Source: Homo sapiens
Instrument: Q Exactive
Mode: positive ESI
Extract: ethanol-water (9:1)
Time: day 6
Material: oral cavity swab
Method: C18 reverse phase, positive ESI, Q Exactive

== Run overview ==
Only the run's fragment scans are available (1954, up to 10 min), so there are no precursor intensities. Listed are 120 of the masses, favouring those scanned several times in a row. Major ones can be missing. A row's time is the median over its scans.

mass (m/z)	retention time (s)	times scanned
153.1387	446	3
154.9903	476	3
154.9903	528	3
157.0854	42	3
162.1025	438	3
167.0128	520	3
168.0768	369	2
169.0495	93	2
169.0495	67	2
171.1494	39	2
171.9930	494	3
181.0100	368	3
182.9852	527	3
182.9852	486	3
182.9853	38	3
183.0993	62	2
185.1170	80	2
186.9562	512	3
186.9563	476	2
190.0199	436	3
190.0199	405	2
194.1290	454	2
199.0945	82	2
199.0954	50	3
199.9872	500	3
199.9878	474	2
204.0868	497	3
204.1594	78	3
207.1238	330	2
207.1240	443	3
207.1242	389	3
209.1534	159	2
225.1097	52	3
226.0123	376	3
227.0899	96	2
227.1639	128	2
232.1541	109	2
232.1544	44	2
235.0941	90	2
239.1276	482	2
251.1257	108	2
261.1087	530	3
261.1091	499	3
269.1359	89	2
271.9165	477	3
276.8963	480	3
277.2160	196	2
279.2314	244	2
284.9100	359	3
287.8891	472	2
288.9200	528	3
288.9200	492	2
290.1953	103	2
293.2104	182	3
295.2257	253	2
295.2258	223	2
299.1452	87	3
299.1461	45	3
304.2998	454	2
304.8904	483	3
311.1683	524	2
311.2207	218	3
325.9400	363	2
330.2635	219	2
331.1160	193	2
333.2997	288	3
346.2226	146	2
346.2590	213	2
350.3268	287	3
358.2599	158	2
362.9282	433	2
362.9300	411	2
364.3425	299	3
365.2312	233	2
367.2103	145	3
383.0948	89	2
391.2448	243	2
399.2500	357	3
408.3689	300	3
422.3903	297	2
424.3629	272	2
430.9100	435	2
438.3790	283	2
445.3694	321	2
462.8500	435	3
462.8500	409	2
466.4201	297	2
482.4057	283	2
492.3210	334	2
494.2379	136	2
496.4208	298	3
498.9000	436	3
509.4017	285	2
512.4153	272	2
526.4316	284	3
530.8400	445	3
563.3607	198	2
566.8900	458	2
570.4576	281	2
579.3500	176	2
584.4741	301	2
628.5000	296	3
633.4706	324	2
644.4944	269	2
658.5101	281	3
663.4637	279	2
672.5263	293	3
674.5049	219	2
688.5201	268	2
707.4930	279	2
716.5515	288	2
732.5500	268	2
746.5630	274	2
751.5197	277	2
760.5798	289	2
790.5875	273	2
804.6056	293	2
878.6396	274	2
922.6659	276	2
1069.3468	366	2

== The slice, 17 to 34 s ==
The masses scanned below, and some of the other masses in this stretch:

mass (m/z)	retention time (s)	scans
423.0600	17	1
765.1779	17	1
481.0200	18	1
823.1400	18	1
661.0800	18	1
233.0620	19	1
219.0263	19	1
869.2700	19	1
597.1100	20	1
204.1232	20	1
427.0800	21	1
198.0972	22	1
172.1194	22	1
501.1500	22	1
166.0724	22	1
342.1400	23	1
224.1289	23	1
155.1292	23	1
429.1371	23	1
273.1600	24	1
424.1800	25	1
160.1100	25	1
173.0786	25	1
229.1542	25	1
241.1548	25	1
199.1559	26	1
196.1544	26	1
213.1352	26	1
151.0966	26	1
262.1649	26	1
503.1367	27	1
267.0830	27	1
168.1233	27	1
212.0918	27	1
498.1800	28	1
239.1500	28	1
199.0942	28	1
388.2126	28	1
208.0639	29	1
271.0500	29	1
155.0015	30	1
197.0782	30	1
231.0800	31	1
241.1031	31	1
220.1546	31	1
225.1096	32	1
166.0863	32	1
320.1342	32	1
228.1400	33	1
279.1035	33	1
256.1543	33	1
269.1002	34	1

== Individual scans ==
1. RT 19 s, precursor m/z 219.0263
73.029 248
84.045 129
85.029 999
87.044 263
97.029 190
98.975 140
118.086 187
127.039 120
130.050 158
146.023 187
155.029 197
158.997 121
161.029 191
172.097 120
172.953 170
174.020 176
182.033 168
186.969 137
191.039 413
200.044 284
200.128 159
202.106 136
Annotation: Small ions: 130.050 C5H8NO3+, 85.029 C4H5O2+, 84.045 C4H6NO+, 73.029 C3H5O2+.

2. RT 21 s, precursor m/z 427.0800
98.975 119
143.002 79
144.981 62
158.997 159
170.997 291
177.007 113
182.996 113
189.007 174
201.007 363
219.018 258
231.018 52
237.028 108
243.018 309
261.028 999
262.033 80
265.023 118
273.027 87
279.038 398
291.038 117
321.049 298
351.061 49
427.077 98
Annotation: Formula candidates: C17H19N2O9S+ 0.51. Top candidate: [M+H]+ of C17H18N2O9S. If C17H19N2O9S+: fragment formulas: 321.049 C17H9N2O5+, 201.007 C4H9O7S+, 189.007 C3H9O7S+, 182.996 C4H7O6S+, 170.997 C3H7O6S+, 158.997 C2H7O6S+, 144.981 CH5O6S+, 143.002 C2H7O5S+, 98.975 H3O4S+.

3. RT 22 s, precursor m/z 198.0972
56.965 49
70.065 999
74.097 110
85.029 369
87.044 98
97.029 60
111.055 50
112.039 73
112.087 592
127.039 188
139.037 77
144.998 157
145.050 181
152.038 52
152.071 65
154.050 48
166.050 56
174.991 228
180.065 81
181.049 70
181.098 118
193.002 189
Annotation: Ion formula C6H16NO6+; adduct and structure open. A better scan would help confirm this. (p = 0.95).
Peaks: 70.065: C4H8N+; 74.097: C4H12N+; 85.029: C4H5O2+; 87.044: C4H7O2+; 97.029: C5H5O2+; 112.039: C5H6NO2+; 127.039: C6H7O3+; 145.050: C6H9O4+ (loss of 2 H2O + NH3)

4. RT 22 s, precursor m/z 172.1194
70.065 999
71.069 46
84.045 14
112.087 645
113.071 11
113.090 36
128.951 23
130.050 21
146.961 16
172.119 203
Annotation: Ion C6H14N5O+, likely [M+H]+ of C6H13N5O; structure open. (p = 0.87).
Peaks: 70.065: C4H8N+; 112.087: C5H10N3+ (loss of CH4N2O); 172.119: C6H14N5O+ precursor

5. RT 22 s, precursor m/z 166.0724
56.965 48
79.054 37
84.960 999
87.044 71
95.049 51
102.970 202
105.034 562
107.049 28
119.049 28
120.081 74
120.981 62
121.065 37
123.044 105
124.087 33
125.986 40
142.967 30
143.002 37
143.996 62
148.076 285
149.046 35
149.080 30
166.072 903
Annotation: Tentative composition C6H8N5O+. The call may need more than this one scan.

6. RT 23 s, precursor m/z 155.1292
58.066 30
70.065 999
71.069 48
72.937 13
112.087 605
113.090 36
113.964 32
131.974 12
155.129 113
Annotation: Ion C7H15N4+, likely [M+H]+ of C7H14N4; structure open. (p = 0.89).
Peaks: 70.065: C4H8N+ (loss of C3H7N3); 112.087: C5H10N3+ (loss of C2H5N); 155.129: C7H15N4+ precursor

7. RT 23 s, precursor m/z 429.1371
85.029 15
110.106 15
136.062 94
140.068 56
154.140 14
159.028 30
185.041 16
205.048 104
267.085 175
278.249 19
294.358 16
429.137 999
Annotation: [M+Na]+ of C17H26O11; a weak lead is COc1cc(C(O)C(O)CO)cc(OC)c1OC1OC(CO)C(O)C(O)C1O or something close to it. (p = 0.66).
Peaks: 85.029: C4H5O2+; 159.028: C6H7O5+; 185.041: C6H10NaO5+; 205.048: C9H10NaO4+; 267.085: C11H16NaO6+; 429.137: C17H26NaO11+ precursor

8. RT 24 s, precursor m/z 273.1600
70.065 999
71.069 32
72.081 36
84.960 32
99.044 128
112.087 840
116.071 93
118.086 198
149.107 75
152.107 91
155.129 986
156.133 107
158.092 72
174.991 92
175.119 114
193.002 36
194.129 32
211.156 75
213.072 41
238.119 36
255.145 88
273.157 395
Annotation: Formula candidates: C16H21N2O2+ 0.78. Top candidate: [M+H]+ of C16H20N2O2. If C16H21N2O2+: fragment formulas: 152.107 C9H14NO+, 149.107 C9H13N2+, 118.086 C5H12NO2+, 116.071 C5H10NO2+, 99.044 C5H7O2+, 70.065 C4H8N+.

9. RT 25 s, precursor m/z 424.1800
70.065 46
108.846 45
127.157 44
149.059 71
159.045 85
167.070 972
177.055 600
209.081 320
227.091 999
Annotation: Elutes with scan 7, and together they fit one molecule, C17H26O11, as [M+Na]+ there and [M+NH4]+ here. That would make the ion C17H30NO11+.
Peaks: 149.059: C9H9O2+; 159.045: C10H7O2+; 167.070: C9H11O3+; 177.055: C10H9O3+; 209.081: C11H13O4+; 227.091: C11H15O5+
Ranked candidates for C17H26O11 [M+NH4]+: COc1cc(C(O)C(O)CO)cc(OC)c1OC1OC(CO)C(O)C(O)C1O (15%); COc1cc(C(O)C(CO)OC2OC(CO)C(O)C(O)C2O)cc(OC)c1O (13%); COc1cc(C(OC2OC(CO)C(O)C(O)C2O)C(O)CO)cc(OC)c1O (12%); COc1cc(C(O)C(O)COC2OC(CO)C(O)C(O)C2O)cc(OC)c1O (3%); none of these (57%)

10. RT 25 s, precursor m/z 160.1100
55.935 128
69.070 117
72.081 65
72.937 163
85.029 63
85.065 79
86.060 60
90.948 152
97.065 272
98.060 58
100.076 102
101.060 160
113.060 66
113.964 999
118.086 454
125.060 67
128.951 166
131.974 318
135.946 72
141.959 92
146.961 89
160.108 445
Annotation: Ion C6H14N3O2+, likely [M+H]+ of C6H13N3O2; structure open. Much of the strong signal is not assigned to this ion.

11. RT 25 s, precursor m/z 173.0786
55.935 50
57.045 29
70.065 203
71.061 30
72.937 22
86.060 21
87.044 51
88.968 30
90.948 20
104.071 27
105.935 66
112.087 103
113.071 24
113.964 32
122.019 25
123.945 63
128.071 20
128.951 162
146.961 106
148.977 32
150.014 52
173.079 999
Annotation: Small ions: 113.071 C5H9N2O+, 104.071 C4H10NO2+, 71.061 C3H7N2+, 70.065 C4H8N+, 57.045 C2H5N2+. Commonly read as 70.065 (proline immonium), though other structures fit.

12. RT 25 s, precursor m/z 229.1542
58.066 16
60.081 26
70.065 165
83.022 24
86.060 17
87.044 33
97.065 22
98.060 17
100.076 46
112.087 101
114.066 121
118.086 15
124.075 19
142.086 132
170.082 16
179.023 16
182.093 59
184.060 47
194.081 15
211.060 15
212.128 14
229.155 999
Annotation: Tentative composition C11H21N2O3+. (p = 0.61).
Peaks: 58.066: C3H8N+; 60.081: C3H10N+; 70.065: C4H8N+; 86.060: C4H8NO+; 87.044: C4H7O2+; 97.065: C6H9O+; 98.060: C5H8NO+; 100.076: C5H10NO+; 118.086: C5H12NO2+; 124.075: C7H10NO+; 142.086: C7H12NO2+ (loss of C4H9NO); 170.082: C8H12NO3+ (loss of C3H9N); 182.093: C10H14O3+•; 212.128: C11H18NO3+ (loss of NH3); 229.155: C11H21N2O3+ precursor

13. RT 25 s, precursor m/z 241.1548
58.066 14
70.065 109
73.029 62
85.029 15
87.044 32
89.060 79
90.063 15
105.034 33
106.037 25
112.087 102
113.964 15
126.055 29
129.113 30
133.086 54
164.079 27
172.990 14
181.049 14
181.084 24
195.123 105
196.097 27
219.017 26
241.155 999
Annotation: Tentative composition C12H21N2O3+. (p = 0.52).
Peaks: 58.066: C3H8N+; 70.065: C4H8N+; 73.029: C3H5O2+; 85.029: C4H5O2+; 87.044: C4H7O2+; 105.034: C7H5O+; 126.055: C6H8NO2+; 196.097: C10H14NO3+ (loss of C2H7N); 241.155: C12H21N2O3+ precursor

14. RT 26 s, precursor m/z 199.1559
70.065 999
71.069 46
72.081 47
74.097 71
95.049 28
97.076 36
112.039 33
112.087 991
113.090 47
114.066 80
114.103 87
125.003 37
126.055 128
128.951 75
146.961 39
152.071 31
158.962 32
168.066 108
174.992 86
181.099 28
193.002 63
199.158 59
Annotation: Ion formula C9H19N4O+; adduct and structure open. (p = 1.00).
Peaks: 70.065: C4H8N+; 72.081: C4H10N+; 74.097: C4H12N+; 112.087: C5H10N3+ (loss of C4H9NO); 114.066: C4H8N3O+ (loss of C5H11N); 114.103: C5H12N3+ (loss of C4H7NO)

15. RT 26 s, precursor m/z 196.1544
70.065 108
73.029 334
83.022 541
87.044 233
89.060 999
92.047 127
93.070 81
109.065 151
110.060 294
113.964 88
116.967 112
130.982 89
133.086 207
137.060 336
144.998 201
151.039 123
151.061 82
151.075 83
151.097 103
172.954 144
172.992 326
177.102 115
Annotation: Tentative composition C8H22NO4+.

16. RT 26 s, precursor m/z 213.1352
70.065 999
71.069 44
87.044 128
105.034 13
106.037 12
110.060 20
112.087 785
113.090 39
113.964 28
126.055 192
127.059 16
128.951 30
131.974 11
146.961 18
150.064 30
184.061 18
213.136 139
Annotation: Tentative composition C9H17N4O2+. (p = 0.84).
Peaks: 70.065: C4H8N+; 87.044: C4H7O2+; 112.087: C5H10N3+; 126.055: C6H8NO2+ (loss of C3H9N3); 213.136: C9H17N4O2+ precursor

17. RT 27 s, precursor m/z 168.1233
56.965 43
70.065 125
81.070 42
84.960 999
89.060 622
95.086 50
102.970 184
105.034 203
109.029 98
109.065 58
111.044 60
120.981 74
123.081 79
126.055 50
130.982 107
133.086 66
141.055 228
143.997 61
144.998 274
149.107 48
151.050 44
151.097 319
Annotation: Ion formula C6H18NO4+; adduct and structure open. Much of the strong signal is not assigned to this ion.

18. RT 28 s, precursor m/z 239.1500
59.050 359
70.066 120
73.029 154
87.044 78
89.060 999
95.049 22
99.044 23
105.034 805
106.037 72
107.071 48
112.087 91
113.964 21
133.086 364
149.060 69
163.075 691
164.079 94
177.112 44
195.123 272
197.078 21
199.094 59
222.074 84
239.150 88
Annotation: Small ions: 89.060 C4H9O2+, 70.066 C4H8N+, 59.050 C3H7O+. Commonly read as 89.060 (polyethylene glycol unit), though other structures fit.

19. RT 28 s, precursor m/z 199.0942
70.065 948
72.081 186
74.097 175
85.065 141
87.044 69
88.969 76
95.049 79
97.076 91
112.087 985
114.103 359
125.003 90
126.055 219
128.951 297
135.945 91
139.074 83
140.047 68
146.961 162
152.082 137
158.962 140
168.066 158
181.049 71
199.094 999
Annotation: Elutes with scan 6, and together they fit one molecule, C7H14N4, as [M+H]+ there and [M+2Na-H]+ here. From this scan alone: Small ions: 97.076 C5H9N2+, 87.044 C4H7O2+, 70.065 C4H8N+. Commonly read as 70.065 (proline immonium), though other structures fit.

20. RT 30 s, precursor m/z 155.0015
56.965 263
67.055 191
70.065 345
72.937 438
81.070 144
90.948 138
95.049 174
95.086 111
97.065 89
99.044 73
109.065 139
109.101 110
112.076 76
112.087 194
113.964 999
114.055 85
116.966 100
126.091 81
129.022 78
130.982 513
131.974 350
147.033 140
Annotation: Likely iron adduct ion: FeC3H7N4+. (p = 0.86)

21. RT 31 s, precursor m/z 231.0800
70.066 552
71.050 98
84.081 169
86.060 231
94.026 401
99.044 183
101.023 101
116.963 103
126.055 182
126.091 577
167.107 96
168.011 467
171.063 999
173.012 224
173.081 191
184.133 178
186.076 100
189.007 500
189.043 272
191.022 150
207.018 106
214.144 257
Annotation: Small ions: 101.023 C4H5O3+, 86.060 C4H8NO+, 84.081 C5H10N+, 70.066 C4H8N+. Commonly read as 84.081 (lysine or pipecolate immonium), 70.066 (proline immonium), though other structures fit.

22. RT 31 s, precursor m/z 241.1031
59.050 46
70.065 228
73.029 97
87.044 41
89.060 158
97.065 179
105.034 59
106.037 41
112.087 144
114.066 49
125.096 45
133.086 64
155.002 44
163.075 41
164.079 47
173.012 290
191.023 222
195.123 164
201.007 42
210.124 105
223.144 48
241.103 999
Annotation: Small ions: 89.060 C4H9O2+, 87.044 C4H7O2+, 73.029 C3H5O2+. Commonly read as 89.060 (polyethylene glycol unit), though other structures fit.

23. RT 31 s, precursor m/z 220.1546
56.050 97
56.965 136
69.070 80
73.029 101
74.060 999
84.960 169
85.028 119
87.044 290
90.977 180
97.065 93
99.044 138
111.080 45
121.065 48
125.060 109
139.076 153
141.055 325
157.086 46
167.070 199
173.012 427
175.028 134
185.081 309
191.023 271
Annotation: Ion formula C10H22NO4+; adduct and structure open. A better scan would help confirm this. Much of the strong signal is not assigned to this ion.

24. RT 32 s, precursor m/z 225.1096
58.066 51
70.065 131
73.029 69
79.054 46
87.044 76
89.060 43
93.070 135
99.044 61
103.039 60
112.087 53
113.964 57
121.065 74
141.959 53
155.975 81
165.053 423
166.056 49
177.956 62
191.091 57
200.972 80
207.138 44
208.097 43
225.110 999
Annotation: Small ions: 103.039 C4H7O3+, 89.060 C4H9O2+, 87.044 C4H7O2+, 73.029 C3H5O2+, 70.065 C4H8N+, 58.066 C3H8N+. Commonly read as 70.065 (proline immonium), though other structures fit.

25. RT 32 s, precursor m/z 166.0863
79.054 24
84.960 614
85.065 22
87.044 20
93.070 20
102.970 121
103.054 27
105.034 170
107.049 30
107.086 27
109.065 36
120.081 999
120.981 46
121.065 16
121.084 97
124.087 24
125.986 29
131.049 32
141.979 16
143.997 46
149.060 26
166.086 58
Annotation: Likely Phenylalanine, NC(Cc1ccccc1)C(=O)O (C9H11NO2, [M+H]+). (p = 0.82).
Peaks: 105.034: C7H5O+ (loss of C2H7NO); 120.081: C8H10N+ phenylalanine immonium; 166.086: C9H12NO2+ precursor
Ranked candidates for C9H11NO2 [M+H]+: Phenylalanine, NC(Cc1ccccc1)C(=O)O (82%); none of these (18%)

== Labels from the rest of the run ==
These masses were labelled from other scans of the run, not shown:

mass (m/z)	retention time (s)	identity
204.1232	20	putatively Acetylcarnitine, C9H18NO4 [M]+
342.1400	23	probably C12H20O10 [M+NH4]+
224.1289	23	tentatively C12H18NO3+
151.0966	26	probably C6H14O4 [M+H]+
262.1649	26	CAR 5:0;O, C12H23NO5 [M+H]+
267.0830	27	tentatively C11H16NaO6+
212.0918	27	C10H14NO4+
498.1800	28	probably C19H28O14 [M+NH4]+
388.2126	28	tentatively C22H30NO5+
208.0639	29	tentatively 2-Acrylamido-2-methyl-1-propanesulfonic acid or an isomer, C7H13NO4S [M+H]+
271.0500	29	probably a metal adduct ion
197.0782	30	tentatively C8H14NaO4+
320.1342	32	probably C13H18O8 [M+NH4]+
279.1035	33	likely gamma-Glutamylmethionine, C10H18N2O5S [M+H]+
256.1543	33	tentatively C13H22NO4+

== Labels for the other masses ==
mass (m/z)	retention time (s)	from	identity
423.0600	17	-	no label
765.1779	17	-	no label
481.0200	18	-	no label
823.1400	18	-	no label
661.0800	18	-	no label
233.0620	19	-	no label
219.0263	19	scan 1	no label
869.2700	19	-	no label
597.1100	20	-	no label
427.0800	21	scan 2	no label
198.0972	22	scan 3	probably C6H16NO6+
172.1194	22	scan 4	probably C6H13N5O [M+H]+
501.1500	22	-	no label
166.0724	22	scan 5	tentatively C6H8N5O+
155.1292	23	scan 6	probably C7H14N4 [M+H]+
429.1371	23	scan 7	tentatively COc1cc(C(O)C(O)CO)cc(OC)c1OC1OC(CO)C(O)C(O)C1O or an isomer, C17H26O11 [M+Na]+
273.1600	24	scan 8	no label
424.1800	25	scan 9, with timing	probably [M+NH4]+ of the molecule that gives 429.1371 (C17H26O11)
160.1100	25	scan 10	probably C6H13N3O2 [M+H]+ (the spectrum may be mixed)
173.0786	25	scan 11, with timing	probably [M+Na]+ of the molecule that gives 151.0966 (C6H14O4)
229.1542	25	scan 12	tentatively C11H21N2O3+
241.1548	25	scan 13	tentatively C12H21N2O3+
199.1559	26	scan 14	C9H19N4O+
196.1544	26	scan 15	tentatively C8H22NO4+
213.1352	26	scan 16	tentatively C9H17N4O2+
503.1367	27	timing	probably [M+Na]+ of the molecule that gives 498.1800 (C19H28O14)
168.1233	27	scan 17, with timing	probably [M+NH4]+ of the molecule that gives 151.0966 (C6H14O4)
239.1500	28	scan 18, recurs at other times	no label (perhaps background, or a peak's tail)
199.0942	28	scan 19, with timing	probably [M+2Na-H]+ of the molecule that gives 155.1292 (C7H14N4)
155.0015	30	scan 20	probably an iron adduct ion
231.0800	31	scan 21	no label
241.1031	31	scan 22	no label
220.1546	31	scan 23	probably C10H22NO4+ (the spectrum may be mixed)
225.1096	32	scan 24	no label
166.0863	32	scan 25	likely Phenylalanine, C9H11NO2 [M+H]+
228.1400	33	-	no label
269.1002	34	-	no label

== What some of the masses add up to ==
- At 23 s, 2 masses probably come from one molecule, C7H14N4: 155.1292 [M+H]+ and 199.0942 [M+2Na-H]+.
- At 23 s, 2 masses probably come from one molecule, tentatively COc1cc(C(O)C(O)CO)cc(OC)c1OC1OC(CO)C(O)C(O)C1O or an isomer (C17H26O11): 429.1371 [M+Na]+ and 424.1800 [M+NH4]+.
- At 26 s, 3 masses probably come from one molecule, C6H14O4: 151.0966 [M+H]+, 173.0786 [M+Na]+ and 168.1233 [M+NH4]+.
- At 28 s, 2 masses probably come from one molecule, C19H28O14: 498.1800 [M+NH4]+ and 503.1367 [M+Na]+.